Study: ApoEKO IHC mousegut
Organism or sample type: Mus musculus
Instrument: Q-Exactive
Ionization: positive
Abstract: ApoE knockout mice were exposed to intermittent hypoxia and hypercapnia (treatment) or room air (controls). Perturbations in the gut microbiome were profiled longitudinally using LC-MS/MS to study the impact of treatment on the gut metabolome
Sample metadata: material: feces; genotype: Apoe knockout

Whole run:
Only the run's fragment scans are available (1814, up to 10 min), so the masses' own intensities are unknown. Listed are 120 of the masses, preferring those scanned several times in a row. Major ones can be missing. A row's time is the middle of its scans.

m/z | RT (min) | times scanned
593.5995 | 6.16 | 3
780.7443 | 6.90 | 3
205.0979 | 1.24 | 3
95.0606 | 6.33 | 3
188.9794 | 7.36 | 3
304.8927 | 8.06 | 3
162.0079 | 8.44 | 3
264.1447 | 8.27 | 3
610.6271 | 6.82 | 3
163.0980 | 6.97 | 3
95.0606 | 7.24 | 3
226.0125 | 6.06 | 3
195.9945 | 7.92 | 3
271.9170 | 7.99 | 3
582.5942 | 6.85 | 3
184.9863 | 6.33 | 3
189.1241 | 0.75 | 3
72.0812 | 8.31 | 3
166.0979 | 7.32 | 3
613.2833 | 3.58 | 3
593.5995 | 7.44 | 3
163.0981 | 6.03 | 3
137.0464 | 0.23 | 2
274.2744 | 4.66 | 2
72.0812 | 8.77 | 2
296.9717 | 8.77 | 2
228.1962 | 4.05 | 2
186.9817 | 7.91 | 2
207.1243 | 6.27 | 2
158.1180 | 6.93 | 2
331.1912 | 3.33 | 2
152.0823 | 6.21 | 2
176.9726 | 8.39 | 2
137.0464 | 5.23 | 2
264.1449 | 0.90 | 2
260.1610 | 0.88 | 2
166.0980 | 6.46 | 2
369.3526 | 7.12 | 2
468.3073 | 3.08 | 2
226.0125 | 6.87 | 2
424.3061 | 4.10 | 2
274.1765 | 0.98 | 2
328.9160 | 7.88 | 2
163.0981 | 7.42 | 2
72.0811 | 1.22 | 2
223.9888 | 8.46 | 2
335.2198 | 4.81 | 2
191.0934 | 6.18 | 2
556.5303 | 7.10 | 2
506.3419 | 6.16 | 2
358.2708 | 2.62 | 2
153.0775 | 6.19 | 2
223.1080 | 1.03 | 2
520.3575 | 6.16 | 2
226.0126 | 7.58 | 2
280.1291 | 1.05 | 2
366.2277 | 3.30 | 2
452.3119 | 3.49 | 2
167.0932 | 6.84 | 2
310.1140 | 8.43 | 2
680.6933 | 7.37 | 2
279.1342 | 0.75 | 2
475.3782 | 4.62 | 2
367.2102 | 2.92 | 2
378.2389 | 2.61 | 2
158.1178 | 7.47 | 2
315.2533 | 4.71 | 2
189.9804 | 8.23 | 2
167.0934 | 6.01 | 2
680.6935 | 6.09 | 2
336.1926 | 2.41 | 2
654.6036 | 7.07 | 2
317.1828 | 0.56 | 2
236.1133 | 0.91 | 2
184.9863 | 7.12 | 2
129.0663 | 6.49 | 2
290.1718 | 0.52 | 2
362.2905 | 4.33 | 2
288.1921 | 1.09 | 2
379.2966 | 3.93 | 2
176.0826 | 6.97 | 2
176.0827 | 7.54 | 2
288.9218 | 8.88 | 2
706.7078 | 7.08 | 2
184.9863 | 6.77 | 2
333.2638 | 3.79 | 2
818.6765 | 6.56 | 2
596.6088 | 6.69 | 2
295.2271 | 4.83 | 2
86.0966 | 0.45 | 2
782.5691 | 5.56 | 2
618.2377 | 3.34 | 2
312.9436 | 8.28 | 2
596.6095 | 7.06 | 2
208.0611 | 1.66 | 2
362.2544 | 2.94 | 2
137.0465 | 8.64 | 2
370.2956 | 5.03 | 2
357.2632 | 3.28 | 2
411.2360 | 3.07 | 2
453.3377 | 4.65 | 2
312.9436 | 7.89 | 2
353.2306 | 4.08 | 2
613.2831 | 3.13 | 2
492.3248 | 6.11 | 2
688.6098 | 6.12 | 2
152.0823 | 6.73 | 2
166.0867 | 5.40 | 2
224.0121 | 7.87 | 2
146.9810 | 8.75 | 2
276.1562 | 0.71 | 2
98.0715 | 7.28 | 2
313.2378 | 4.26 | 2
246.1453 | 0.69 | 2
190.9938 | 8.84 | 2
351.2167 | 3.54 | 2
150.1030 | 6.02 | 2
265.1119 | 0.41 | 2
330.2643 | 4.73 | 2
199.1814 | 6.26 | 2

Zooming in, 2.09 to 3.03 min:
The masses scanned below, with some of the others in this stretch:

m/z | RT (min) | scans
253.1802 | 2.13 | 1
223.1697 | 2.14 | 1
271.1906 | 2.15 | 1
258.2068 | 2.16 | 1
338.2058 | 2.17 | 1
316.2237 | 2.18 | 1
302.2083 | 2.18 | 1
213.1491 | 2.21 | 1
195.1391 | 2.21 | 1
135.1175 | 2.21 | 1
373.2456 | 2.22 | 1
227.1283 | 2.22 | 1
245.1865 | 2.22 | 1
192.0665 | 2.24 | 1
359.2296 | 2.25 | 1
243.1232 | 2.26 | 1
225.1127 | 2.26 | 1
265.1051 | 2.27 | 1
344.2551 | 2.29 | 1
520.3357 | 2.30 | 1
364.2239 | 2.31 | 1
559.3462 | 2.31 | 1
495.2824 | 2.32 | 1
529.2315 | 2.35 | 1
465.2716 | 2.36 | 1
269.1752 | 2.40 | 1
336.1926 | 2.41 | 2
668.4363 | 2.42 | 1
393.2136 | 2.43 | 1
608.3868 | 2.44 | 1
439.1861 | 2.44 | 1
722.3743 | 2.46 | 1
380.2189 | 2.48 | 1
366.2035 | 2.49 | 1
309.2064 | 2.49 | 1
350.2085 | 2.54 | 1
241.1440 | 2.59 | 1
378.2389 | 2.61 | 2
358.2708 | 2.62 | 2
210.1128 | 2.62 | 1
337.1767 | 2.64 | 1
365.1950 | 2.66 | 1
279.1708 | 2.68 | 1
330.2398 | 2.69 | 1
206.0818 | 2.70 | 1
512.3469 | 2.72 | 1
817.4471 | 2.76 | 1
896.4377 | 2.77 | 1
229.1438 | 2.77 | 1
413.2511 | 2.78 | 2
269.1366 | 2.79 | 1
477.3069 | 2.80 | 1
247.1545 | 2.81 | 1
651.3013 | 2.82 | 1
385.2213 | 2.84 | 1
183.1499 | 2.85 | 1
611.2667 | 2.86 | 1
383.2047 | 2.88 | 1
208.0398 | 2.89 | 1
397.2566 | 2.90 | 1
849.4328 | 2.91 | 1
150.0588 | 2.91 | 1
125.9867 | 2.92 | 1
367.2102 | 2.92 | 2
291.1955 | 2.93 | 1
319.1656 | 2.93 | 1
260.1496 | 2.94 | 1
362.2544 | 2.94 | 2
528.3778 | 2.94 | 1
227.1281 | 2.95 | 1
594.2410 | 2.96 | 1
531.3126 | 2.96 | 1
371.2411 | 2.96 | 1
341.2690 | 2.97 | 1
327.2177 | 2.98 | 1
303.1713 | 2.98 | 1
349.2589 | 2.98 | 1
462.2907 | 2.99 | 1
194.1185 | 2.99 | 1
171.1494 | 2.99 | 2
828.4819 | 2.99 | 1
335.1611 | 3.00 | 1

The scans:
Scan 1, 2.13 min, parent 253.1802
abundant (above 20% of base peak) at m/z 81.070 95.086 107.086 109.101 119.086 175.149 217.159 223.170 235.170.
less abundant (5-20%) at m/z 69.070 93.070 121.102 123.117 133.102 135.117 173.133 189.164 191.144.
C15H25O3+; most likely C15H24O3 as [M+H]+. No structure assigned. Confidence 0.88.
Fragment ions: 69.070 = C5H9+ loss of C10H16O3; 81.070 = C6H9+ loss of C9H16O3; 93.070 = C7H9+ loss of C8H16O3; 95.086 = C7H11+ loss of C8H14O3; 107.086 = C8H11+ loss of C7H14O3; 109.101 = C8H13+ loss of C7H12O3; 119.086 = C9H11+ loss of C6H14O3; 121.102 = C9H13+ loss of C6H12O3; 123.117 = C9H15+ loss of C6H10O3; 133.102 = C10H13+ loss of C5H12O3; 135.117 = C10H15+ loss of C5H10O3; 173.133 = C13H17+; 175.149 = C13H19+ loss of C2H6O3; 189.164 = C14H21+ loss of CH2O2 + H2O; 191.144 = C13H19O+ loss of C2H6O2; 217.159 = C15H21O+ loss of 2 H2O; 223.170 = C14H23O2+ loss of CH2O; 235.170 = C15H23O2+ loss of H2O

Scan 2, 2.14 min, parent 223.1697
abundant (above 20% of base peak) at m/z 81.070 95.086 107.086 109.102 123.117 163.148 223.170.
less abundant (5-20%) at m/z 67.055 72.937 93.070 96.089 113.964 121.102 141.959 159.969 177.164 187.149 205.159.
The ion is C14H23O2+. Confidence 1.00.
Fragment ions: 67.055 = C5H7+ loss of C9H16O2; 81.070 = C6H9+ loss of C8H14O2; 93.070 = C7H9+ loss of C7H14O2; 95.086 = C7H11+ loss of C7H12O2; 107.086 = C8H11+ loss of C6H12O2; 109.102 = C8H13+ loss of C6H10O2; 121.102 = C9H13+ loss of C5H10O2; 123.117 = C9H15+ loss of C5H8O2; 163.148 = C12H19+ loss of C2H4O2; 177.164 = C13H21+ loss of CH2O2; 187.149 = C14H19+ loss of 2 H2O; 205.159 = C14H21O+ loss of H2O; 223.170 = precursor

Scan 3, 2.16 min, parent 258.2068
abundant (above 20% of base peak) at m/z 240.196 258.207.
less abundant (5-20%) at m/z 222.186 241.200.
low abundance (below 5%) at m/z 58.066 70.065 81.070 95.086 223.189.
C14H28NO3+; most likely C14H27NO3 as [M+H]+. No structure assigned. Confidence 0.95.
Possible structures for C14H27NO3 [M+H]+ (probability): CC1NC(CCCCCCCC(=O)O)CCC1O, p=0.21; other, p=0.79
Fragment ions: 70.065 = C4H8N+ loss of C10H20O3; 95.086 = C7H11+ loss of C7H17NO3; 222.186 = C14H24NO+ loss of 2 H2O; 240.196 = C14H26NO2+ loss of H2O; 258.207 = precursor

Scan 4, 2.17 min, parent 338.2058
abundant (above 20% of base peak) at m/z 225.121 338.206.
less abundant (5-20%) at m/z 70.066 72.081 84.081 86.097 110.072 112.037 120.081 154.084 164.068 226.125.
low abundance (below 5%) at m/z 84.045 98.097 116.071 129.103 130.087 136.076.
C15H29N3NaO4+; most likely C15H29N3O4 as [M+Na]+. No structure assigned. Confidence 0.96.
Fragment ions: 70.066 = C4H8N+; 72.081 = C4H10N+; 84.081 = C5H10N+; 86.097 = C5H12N+; 110.072 = C5H8N3+; 112.037 = C3H7NNaO2+; 116.071 = C5H10NO2+; 120.081 = C8H10N+; 129.103 = C6H13N2O+; 130.087 = C6H12NO2+; 136.076 = C8H10NO+; 154.084 = C6H13NNaO2+ loss of C9H16N2O2; 164.068 = C7H11NNaO2+ loss of C8H18N2O2; 225.121 = C9H18N2NaO3+ loss of C6H11NO; 338.206 = precursor

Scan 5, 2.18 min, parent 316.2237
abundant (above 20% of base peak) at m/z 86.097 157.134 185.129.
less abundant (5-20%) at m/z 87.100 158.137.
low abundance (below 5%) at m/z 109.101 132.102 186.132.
Comes out with scan 4, and together they fit one molecule, C15H29N3O4, as [M+Na]+ there and [M+H]+ here. So this ion is probably C15H30N3O4+.
Possible structures for C15H29N3O4 [M+H]+ (probability): Ala-Ile-Ile, CCC(C)C(NC(=O)C(NC(=O)C(C)N)C(C)CC)C(=O)O, p=0.08; Ala-Ile-Leu, CCC(C)C(NC(=O)C(C)N)C(=O)NC(CC(C)C)C(=O)O, p=0.06; Ala-Leu-Ile, CCC(C)C(NC(=O)C(CC(C)C)NC(=O)C(C)N)C(=O)O, p=0.05; Ala-Leu-Leu, CC(C)CC(NC(=O)C(CC(C)C)NC(=O)C(C)N)C(=O)O, p=0.03; other, p=0.78
Fragment ions: 86.097 = C5H12N+; 132.102 = C6H14NO2+ loss of C9H16N2O2; 157.134 = C8H17N2O+ loss of C7H13NO3; 185.129 = C9H17N2O2+ loss of C6H13NO2

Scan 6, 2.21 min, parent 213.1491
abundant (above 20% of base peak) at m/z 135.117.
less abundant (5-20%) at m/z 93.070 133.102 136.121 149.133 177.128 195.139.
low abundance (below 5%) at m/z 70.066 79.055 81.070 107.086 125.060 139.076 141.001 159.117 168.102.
The ion is C12H21O3+. Confidence 1.00.
Fragment ions: 79.055 = C6H7+ loss of C6H14O3; 93.070 = C7H9+ loss of C5H12O3; 107.086 = C8H11+ loss of C4H10O3; 125.060 = C7H9O2+ loss of C5H12O; 133.102 = C10H13+; 135.117 = C10H15+ loss of C2H6O3; 149.133 = C11H17+ loss of CH2O2 + H2O; 177.128 = C12H17O+ loss of 2 H2O; 195.139 = C12H19O2+ loss of H2O

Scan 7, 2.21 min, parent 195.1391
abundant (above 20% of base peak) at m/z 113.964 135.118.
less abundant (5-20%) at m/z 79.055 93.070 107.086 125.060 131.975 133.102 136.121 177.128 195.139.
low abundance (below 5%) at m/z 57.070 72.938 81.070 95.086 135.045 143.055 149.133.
The ion is C12H19O2+. Confidence 1.00.
Fragment ions: 79.055 = C6H7+ loss of C6H12O2; 93.070 = C7H9+ loss of C5H10O2; 107.086 = C8H11+ loss of C4H8O2; 125.060 = C7H9O2+ loss of C5H10; 133.102 = C10H13+ loss of C2H6O2; 135.118 = C10H15+ loss of C2H4O2; 149.133 = C11H17+ loss of CH2O2; 177.128 = C12H17O+ loss of H2O; 195.139 = precursor

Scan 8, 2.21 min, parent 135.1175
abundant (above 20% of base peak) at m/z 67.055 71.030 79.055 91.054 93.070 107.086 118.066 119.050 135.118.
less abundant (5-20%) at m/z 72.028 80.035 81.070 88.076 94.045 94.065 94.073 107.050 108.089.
The ion is C10H15+. Confidence 0.97.
Fragment ions: 67.055 = C5H7+ loss of C5H8; 79.055 = C6H7+ loss of C4H8; 81.070 = C6H9+ loss of C4H6; 91.054 = C7H7+ loss of C3H8; 93.070 = C7H9+ loss of C3H6; 107.086 = C8H11+ loss of C2H4; 135.118 = precursor

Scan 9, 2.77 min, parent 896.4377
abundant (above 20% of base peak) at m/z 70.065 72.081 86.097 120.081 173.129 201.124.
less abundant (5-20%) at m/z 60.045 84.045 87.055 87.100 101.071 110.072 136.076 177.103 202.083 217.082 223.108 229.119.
Best ion formula, uncertain: C39H62N9O15+. Confidence 0.66.
Fragment ions: 60.045 = C2H6NO+; 70.065 = C4H8N+; 72.081 = C4H10N+; 84.045 = C4H6NO+; 86.097 = C5H12N+; 87.055 = C3H7N2O+; 101.071 = C4H9N2O+; 110.072 = C5H8N3+; 120.081 = C8H10N+; 136.076 = C8H10NO+; 173.129 = C8H17N2O2+; 177.103 = C10H13N2O+; 201.124 = C9H17N2O3+; 202.083 = C7H12N3O4+; 217.082 = C8H13N2O5+; 223.108 = C11H15N2O3+; 229.119 = C10H17N2O4+

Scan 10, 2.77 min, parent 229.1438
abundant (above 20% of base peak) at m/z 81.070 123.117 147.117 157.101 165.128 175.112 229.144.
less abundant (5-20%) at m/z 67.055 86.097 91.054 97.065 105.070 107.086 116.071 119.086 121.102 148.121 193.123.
Precursor loses 2 H2O to 193.123, 3 H2O to 175.112, CH2O2 + H2O to 165.128. By mass alone: 165.128 C11H17O+, 123.117 C9H15+, 121.102 C9H13+, 107.086 C8H11+, 97.065 C6H9O+, 86.097 C5H12N+, 81.070 C6H9+, 67.055 C5H7+.

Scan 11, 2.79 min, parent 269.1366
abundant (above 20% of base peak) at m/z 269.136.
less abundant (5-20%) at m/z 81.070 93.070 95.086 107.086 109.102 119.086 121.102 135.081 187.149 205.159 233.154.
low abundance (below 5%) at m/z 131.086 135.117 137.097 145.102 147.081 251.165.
By mass alone: 145.102 C11H13+, 131.086 C10H11+, 119.086 C9H11+, 109.102 C8H13+, 107.086 C8H11+, 95.086 C7H11+, 93.070 C7H9+, 81.070 C6H9+.

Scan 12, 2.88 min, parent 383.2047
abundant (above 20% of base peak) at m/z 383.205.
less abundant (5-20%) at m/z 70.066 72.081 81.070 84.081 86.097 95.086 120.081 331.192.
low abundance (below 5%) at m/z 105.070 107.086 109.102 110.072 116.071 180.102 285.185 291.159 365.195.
Tentative formulas, best first: C16H27N6O5+ 0.90. If right, neutral C16H26N6O5, [M+H]+. Under C16H27N6O5+: fragments: 365.195 C16H25N6O4+, 180.102 C10H14NO2+, 120.081 C8H10N+, 116.071 C5H10NO2+, 110.072 C5H8N3+, 109.102 C8H13+, 107.086 C8H11+, 105.070 C8H9+, 95.086 C7H11+, 86.097 C5H12N+, 84.081 C5H10N+, 81.070 C6H9+, 72.081 C4H10N+, 70.066 C4H8N+. Precursor loses H2O to 365.195.

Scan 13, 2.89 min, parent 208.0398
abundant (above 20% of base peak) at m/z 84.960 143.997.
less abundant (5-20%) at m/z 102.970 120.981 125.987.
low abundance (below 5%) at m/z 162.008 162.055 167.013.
Reads as calcium adduct ion (CaC7H10N3O2+). Confidence 0.80.

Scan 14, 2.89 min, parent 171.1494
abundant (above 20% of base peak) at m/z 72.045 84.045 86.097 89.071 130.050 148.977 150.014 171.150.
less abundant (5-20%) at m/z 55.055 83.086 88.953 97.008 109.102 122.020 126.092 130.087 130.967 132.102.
C9H19N2O+; most likely C9H18N2O as [M+H]+. No structure assigned. This scan alone may not settle the call. Confidence 0.85.
Fragment ions: 55.055 = C4H7+ loss of C5H12N2O; 72.045 = C3H6NO+ loss of C6H13N; 83.086 = C6H11+ loss of C3H8N2O; 84.045 = C4H6NO+ loss of C5H13N; 86.097 = C5H12N+ loss of C4H7NO; 89.071 = C3H9N2O+ loss of C6H10; 109.102 = C8H13+ loss of CH6N2O; 126.092 = C7H12NO+ loss of C2H7N; 171.150 = precursor

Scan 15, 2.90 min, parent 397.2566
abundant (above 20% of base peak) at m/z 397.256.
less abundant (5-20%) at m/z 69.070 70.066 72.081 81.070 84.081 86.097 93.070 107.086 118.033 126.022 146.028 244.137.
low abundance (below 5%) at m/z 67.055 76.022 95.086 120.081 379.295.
By mass alone: 120.081 C8H10N+, 107.086 C8H11+, 95.086 C7H11+, 93.070 C7H9+, 86.097 C5H12N+, 84.081 C5H10N+, 81.070 C6H9+, 72.081 C4H10N+, 70.066 C4H8N+, 69.070 C5H9+, 67.055 C5H7+. Possible markers: 120.081 (phenylalanine immonium), 86.097 (leucine or isoleucine immonium), 84.081 (lysine or pipecolate immonium).

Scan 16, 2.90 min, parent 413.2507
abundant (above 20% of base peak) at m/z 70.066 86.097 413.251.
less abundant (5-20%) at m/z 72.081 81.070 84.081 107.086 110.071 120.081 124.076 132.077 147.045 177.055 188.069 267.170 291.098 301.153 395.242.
Tentative formulas, best first: C18H33N6O5+ 0.61. If right, neutral C18H32N6O5, [M+H]+. Under C18H33N6O5+: assigned product ions: 395.242 C18H31N6O4+, 301.153 C12H21N4O5+, 177.055 C10H9O3+, 147.045 C9H7O2+, 132.077 C4H10N3O2+, 124.076 C7H10NO+, 120.081 C8H10N+, 110.071 C5H8N3+, 107.086 C8H11+, 86.097 C5H12N+, 84.081 C5H10N+, 81.070 C6H9+, 72.081 C4H10N+, 70.066 C4H8N+. Precursor loses H2O to 395.242.

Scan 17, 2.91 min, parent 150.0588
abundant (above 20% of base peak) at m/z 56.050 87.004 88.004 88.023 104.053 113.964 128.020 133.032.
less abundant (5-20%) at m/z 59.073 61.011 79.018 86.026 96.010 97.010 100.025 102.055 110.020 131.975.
The ion is C5H12NO2S+. Some main peaks are unassigned, so the spectrum may be mixed.

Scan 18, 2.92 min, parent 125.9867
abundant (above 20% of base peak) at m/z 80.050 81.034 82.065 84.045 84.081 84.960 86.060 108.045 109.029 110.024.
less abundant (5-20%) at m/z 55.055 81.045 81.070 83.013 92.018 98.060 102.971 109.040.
Not annotated.

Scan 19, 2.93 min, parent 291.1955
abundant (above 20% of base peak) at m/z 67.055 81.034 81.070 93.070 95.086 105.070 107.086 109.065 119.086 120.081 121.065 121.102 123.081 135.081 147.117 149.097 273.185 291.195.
Precursor loses H2O to 273.185. By mass alone: 149.097 C10H13O+, 147.117 C11H15+, 135.081 C9H11O+, 123.081 C8H11O+, 121.102 C9H13+, 121.065 C8H9O+, 119.086 C9H11+, 109.065 C7H9O+, 107.086 C8H11+, 105.070 C8H9+, 95.086 C7H11+, 93.070 C7H9+, 81.070 C6H9+, 81.034 C5H5O+, 67.055 C5H7+.

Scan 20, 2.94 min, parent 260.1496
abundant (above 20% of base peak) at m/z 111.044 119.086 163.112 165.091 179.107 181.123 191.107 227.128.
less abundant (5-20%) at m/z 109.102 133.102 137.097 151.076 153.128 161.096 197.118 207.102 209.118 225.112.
The ion is C12H22NO5+. Confidence 0.99.
Fragment ions: 109.102 = C8H13+ loss of C4H9NO5; 111.044 = C6H7O2+ loss of C6H15NO3; 119.086 = C9H11+; 133.102 = C10H13+; 137.097 = C9H13O+ loss of C3H9NO4; 151.076 = C9H11O2+; 153.128 = C10H17O+ loss of C2H5NO4; 161.096 = C11H13O+; 163.112 = C11H15O+; 165.091 = C10H13O2+; 179.107 = C11H15O2+; 181.123 = C11H17O2+ loss of CH5NO3; 197.118 = C11H17O3+ loss of CH5NO2; 207.102 = C12H15O3+ loss of 2 H2O + NH3; 225.112 = C12H17O4+ loss of H2O + NH3

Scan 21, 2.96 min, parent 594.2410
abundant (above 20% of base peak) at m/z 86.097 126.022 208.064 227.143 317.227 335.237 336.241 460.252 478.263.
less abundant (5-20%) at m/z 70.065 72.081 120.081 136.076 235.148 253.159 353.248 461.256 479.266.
C26H44NO10S2+; most likely C26H43NO10S2 as [M+H]+. No structure assigned. Confidence 0.74.
Fragment ions: 70.065 = C4H8N+; 72.081 = C4H10N+; 86.097 = C5H12N+; 120.081 = C8H10N+; 126.022 = C2H8NO3S+; 136.076 = C8H10NO+; 208.064 = C7H14NO4S+; 227.143 = C16H19O+; 235.148 = C18H19+; 253.159 = C18H21O+; 317.227 = C24H29+; 335.237 = C24H31O+; 353.248 = C24H33O2+

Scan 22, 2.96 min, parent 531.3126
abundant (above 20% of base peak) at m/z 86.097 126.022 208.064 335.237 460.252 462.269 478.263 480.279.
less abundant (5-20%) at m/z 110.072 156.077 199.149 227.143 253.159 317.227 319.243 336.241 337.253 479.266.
C26H47N2O7S+; most likely C26H43NO7S as [M+NH4]+. No structure assigned. Confidence 0.80. Class: Steroids and steroid derivatives. This scan alone may not settle the call.
Fragment ions: 86.097 = C5H12N+; 126.022 = C2H8NO3S+; 199.149 = C15H19+; 208.064 = C7H14NO4S+; 227.143 = C16H19O+; 460.252 = C26H38NO4S+; 478.263 = C26H40NO5S+ loss of 2 H2O + NH3

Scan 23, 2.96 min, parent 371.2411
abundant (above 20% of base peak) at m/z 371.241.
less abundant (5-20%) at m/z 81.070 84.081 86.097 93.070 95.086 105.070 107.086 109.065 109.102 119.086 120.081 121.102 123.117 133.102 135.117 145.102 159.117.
By mass alone: 159.117 C12H15+, 145.102 C11H13+, 135.117 C10H15+, 133.102 C10H13+, 123.117 C9H15+, 121.102 C9H13+, 120.081 C8H10N+, 119.086 C9H11+, 109.102 C8H13+, 109.065 C7H9O+, 107.086 C8H11+, 105.070 C8H9+, 95.086 C7H11+, 93.070 C7H9+, 86.097 C5H12N+, 84.081 C5H10N+, 81.070 C6H9+. Possible markers: 120.081 (phenylalanine immonium), 86.097 (leucine or isoleucine immonium), 84.081 (lysine or pipecolate immonium).

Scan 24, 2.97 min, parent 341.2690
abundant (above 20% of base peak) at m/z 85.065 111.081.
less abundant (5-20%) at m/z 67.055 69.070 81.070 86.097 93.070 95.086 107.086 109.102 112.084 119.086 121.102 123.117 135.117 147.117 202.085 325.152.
C20H37O4+; most likely C20H36O4 as [M+H]+. No structure assigned. Confidence 0.85.
Fragment ions: 67.055 = C5H7+; 69.070 = C5H9+; 81.070 = C6H9+; 85.065 = C5H9O+; 93.070 = C7H9+; 95.086 = C7H11+; 107.086 = C8H11+; 109.102 = C8H13+; 111.081 = C7H11O+; 119.086 = C9H11+; 121.102 = C9H13+; 123.117 = C9H15+; 135.117 = C10H15+; 147.117 = C11H15+

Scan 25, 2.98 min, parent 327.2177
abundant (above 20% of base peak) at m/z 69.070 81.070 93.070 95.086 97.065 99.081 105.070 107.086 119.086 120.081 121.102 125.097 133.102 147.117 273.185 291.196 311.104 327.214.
Precursor loses 2 H2O to 291.196, 3 H2O to 273.185. By mass alone: 147.117 C11H15+, 133.102 C10H13+, 125.097 C8H13O+, 121.102 C9H13+, 120.081 C8H10N+, 119.086 C9H11+, 107.086 C8H11+, 105.070 C8H9+, 99.081 C6H11O+, 97.065 C6H9O+, 95.086 C7H11+, 93.070 C7H9+, 81.070 C6H9+, 69.070 C5H9+. Possible markers: 120.081 (phenylalanine immonium).

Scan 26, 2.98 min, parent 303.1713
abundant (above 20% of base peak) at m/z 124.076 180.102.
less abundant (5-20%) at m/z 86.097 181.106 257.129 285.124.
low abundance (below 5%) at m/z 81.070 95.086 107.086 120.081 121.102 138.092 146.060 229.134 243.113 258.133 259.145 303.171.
Best ion formula, uncertain: C17H23N2O3+. Confidence 0.53.
Fragment ions: 86.097 = C5H12N+; 124.076 = C7H10NO+ loss of C10H13NO2; 180.102 = C10H14NO2+ loss of C7H9NO; 257.129 = C15H17N2O2+ loss of C2H6O; 303.171 = precursor

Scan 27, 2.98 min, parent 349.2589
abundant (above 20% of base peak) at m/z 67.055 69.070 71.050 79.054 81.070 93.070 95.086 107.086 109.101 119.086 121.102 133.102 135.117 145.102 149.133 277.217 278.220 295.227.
Precursor loses 3 H2O to 295.227. By mass alone: 149.133 C11H17+, 145.102 C11H13+, 135.117 C10H15+, 133.102 C10H13+, 121.102 C9H13+, 119.086 C9H11+, 109.101 C8H13+, 107.086 C8H11+, 95.086 C7H11+, 93.070 C7H9+, 81.070 C6H9+, 79.054 C6H7+, 71.050 C4H7O+, 69.070 C5H9+, 67.055 C5H7+.

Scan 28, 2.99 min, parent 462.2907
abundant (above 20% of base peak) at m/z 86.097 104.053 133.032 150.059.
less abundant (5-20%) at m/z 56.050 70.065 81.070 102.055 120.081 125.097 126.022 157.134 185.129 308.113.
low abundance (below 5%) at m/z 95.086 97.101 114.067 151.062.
Best ion formula, uncertain: C23H44NO6S+. This scan alone may not settle the call. Confidence 0.60.
Fragment ions: 56.050 = C3H6N+; 70.065 = C4H8N+; 81.070 = C6H9+; 86.097 = C5H12N+; 95.086 = C7H11+; 97.101 = C7H13+; 102.055 = C4H8NO2+; 104.053 = C4H10NS+; 120.081 = C8H10N+; 125.097 = C8H13O+; 126.022 = C2H8NO3S+; 133.032 = C5H9O2S+; 150.059 = C5H12NO2S+

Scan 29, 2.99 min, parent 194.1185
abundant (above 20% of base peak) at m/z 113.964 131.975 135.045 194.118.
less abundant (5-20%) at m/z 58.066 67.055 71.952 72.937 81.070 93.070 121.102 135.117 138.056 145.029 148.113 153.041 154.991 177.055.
C11H16NO2+; most likely C11H15NO2 as [M+H]+. No structure assigned. This scan alone may not settle the call. Confidence 0.72.
Fragment ions: 58.066 = C3H8N+ loss of C8H8O2; 67.055 = C5H7+ loss of C6H9NO2; 81.070 = C6H9+ loss of C5H7NO2; 93.070 = C7H9+ loss of C4H7NO2; 121.102 = C9H13+ loss of C2H3NO2; 135.045 = C8H7O2+ loss of C3H9N; 135.117 = C10H15+ loss of CHNO2; 138.056 = C7H8NO2+ loss of C4H8; 148.113 = C10H14N+ loss of CH2O2; 194.118 = precursor

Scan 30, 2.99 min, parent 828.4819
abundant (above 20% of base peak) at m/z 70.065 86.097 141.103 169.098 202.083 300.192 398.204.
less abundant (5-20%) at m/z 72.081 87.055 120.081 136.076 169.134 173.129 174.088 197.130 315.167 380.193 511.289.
By mass alone: 174.088 C6H12N3O3+, 173.129 C8H17N2O2+, 169.134 C9H17N2O+, 169.098 C8H13N2O2+, 141.103 C7H13N2O+, 136.076 C8H10NO+, 120.081 C8H10N+, 87.055 C3H7N2O+, 86.097 C5H12N+, 72.081 C4H10N+, 70.065 C4H8N+. Possible markers: 136.076 (tyrosine immonium), 120.081 (phenylalanine immonium), 70.065 (proline immonium).

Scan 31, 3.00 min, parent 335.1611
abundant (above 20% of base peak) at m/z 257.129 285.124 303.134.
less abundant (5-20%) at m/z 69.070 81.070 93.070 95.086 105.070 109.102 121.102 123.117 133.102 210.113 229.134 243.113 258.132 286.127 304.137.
C17H23N2O5+; most likely C17H22N2O5 as [M+H]+. No structure assigned. Confidence 0.84.
Fragment ions: 69.070 = C5H9+; 81.070 = C6H9+; 93.070 = C7H9+; 95.086 = C7H11+; 105.070 = C8H9+; 109.102 = C8H13+; 121.102 = C9H13+; 123.117 = C9H15+; 133.102 = C10H13+; 210.113 = C11H16NO3+ loss of C6H7NO2; 229.134 = C14H17N2O+ loss of C3H6O4; 243.113 = C14H15N2O2+ loss of C3H8O3; 257.129 = C15H17N2O2+ loss of C2H6O3; 285.124 = C16H17N2O3+; 303.134 = C16H19N2O4+ loss of CH4O

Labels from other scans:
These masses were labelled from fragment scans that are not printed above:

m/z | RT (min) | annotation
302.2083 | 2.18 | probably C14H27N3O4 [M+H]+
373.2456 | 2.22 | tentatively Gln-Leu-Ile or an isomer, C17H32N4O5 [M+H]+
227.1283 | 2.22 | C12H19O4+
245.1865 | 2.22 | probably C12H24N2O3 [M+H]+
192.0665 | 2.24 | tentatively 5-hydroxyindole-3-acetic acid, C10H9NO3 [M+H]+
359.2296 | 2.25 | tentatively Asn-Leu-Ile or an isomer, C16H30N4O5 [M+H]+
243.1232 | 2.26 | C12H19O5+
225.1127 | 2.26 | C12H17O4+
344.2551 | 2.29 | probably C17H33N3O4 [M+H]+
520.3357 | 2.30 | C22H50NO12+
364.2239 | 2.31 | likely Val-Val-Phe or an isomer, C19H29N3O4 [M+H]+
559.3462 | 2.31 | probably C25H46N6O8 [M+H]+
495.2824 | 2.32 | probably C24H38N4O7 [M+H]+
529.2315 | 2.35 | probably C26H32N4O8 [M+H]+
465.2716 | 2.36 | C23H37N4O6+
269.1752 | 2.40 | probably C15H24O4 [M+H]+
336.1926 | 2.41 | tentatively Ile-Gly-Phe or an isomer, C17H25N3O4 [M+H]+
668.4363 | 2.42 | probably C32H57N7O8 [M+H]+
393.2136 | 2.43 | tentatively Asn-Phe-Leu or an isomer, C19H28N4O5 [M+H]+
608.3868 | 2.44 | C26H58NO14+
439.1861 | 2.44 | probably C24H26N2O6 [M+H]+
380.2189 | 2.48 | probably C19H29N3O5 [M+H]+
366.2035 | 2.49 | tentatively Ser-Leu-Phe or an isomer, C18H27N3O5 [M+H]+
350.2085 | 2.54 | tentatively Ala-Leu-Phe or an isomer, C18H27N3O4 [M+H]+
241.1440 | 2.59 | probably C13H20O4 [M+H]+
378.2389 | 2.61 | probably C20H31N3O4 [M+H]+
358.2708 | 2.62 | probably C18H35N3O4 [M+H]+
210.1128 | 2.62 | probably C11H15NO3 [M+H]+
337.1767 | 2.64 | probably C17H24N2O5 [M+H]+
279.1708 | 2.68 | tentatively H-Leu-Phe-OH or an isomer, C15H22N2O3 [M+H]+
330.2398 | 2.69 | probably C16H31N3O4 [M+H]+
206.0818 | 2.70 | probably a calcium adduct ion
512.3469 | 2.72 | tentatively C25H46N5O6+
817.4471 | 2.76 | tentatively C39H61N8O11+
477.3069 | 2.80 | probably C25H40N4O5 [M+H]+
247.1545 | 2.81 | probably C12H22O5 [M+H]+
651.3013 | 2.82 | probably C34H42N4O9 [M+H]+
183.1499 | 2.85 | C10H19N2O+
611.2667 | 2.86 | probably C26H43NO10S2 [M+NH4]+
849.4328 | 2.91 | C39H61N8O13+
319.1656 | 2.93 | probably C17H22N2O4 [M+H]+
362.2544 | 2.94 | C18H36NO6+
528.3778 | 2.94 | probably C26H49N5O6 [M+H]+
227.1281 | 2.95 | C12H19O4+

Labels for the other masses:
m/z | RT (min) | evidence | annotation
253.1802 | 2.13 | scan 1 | probably C15H24O3 [M+H]+
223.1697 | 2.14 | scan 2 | C14H23O2+
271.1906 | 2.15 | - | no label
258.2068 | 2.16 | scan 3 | probably C14H27NO3 [M+H]+
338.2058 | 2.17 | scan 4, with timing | probably [M+Na]+ of the molecule that gives 316.2237 (C15H29N3O4)
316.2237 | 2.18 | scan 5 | probably C15H29N3O4 [M+H]+
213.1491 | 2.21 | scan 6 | C12H21O3+
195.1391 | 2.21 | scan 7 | C12H19O2+
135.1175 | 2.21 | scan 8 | C10H15+
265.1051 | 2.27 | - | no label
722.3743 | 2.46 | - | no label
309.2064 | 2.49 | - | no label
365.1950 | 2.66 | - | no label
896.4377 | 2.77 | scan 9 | tentatively C39H62N9O15+
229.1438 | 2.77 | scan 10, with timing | probably [M+H-H2O]+ of the molecule that gives 247.1545 (C12H22O5)
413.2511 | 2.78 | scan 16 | no label
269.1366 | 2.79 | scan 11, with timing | probably [M+Na]+ of the molecule that gives 247.1545 (C12H22O5)
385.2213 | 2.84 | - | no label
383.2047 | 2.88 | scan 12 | no label
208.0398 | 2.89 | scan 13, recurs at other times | probably a calcium adduct ion (perhaps background, or a peak's tail)
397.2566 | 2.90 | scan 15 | no label
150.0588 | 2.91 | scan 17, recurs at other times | probably C5H12NO2S+ (the spectrum may be mixed) (perhaps background, or a peak's tail)
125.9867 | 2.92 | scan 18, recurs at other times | no label (perhaps background, or a peak's tail)
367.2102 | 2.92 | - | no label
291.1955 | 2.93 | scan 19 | no label
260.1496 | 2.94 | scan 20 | C12H22NO5+
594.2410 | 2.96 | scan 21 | probably C26H43NO10S2 [M+H]+
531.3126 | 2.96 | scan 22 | probably C26H43NO7S [M+NH4]+
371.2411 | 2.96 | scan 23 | no label
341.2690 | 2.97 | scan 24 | probably C20H36O4 [M+H]+
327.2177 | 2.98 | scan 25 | no label
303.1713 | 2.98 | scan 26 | tentatively C17H23N2O3+
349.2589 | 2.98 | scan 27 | no label
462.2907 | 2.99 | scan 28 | tentatively C23H44NO6S+
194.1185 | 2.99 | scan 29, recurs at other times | probably C11H15NO2 [M+H]+ (perhaps background, or a peak's tail)
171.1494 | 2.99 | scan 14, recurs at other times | probably C9H18N2O [M+H]+ (perhaps background, or a peak's tail)
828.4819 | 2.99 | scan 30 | no label
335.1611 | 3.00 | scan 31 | probably C17H22N2O5 [M+H]+

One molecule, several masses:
- At 2.18 min, 2 masses probably come from one molecule, C15H29N3O4: 316.2237 [M+H]+ and 338.2058 [M+Na]+.
- At 2.81 min, 3 masses probably come from one molecule, C12H22O5: 247.1545 [M+H]+, 269.1366 [M+Na]+ and 229.1438 [M+H-H2O]+.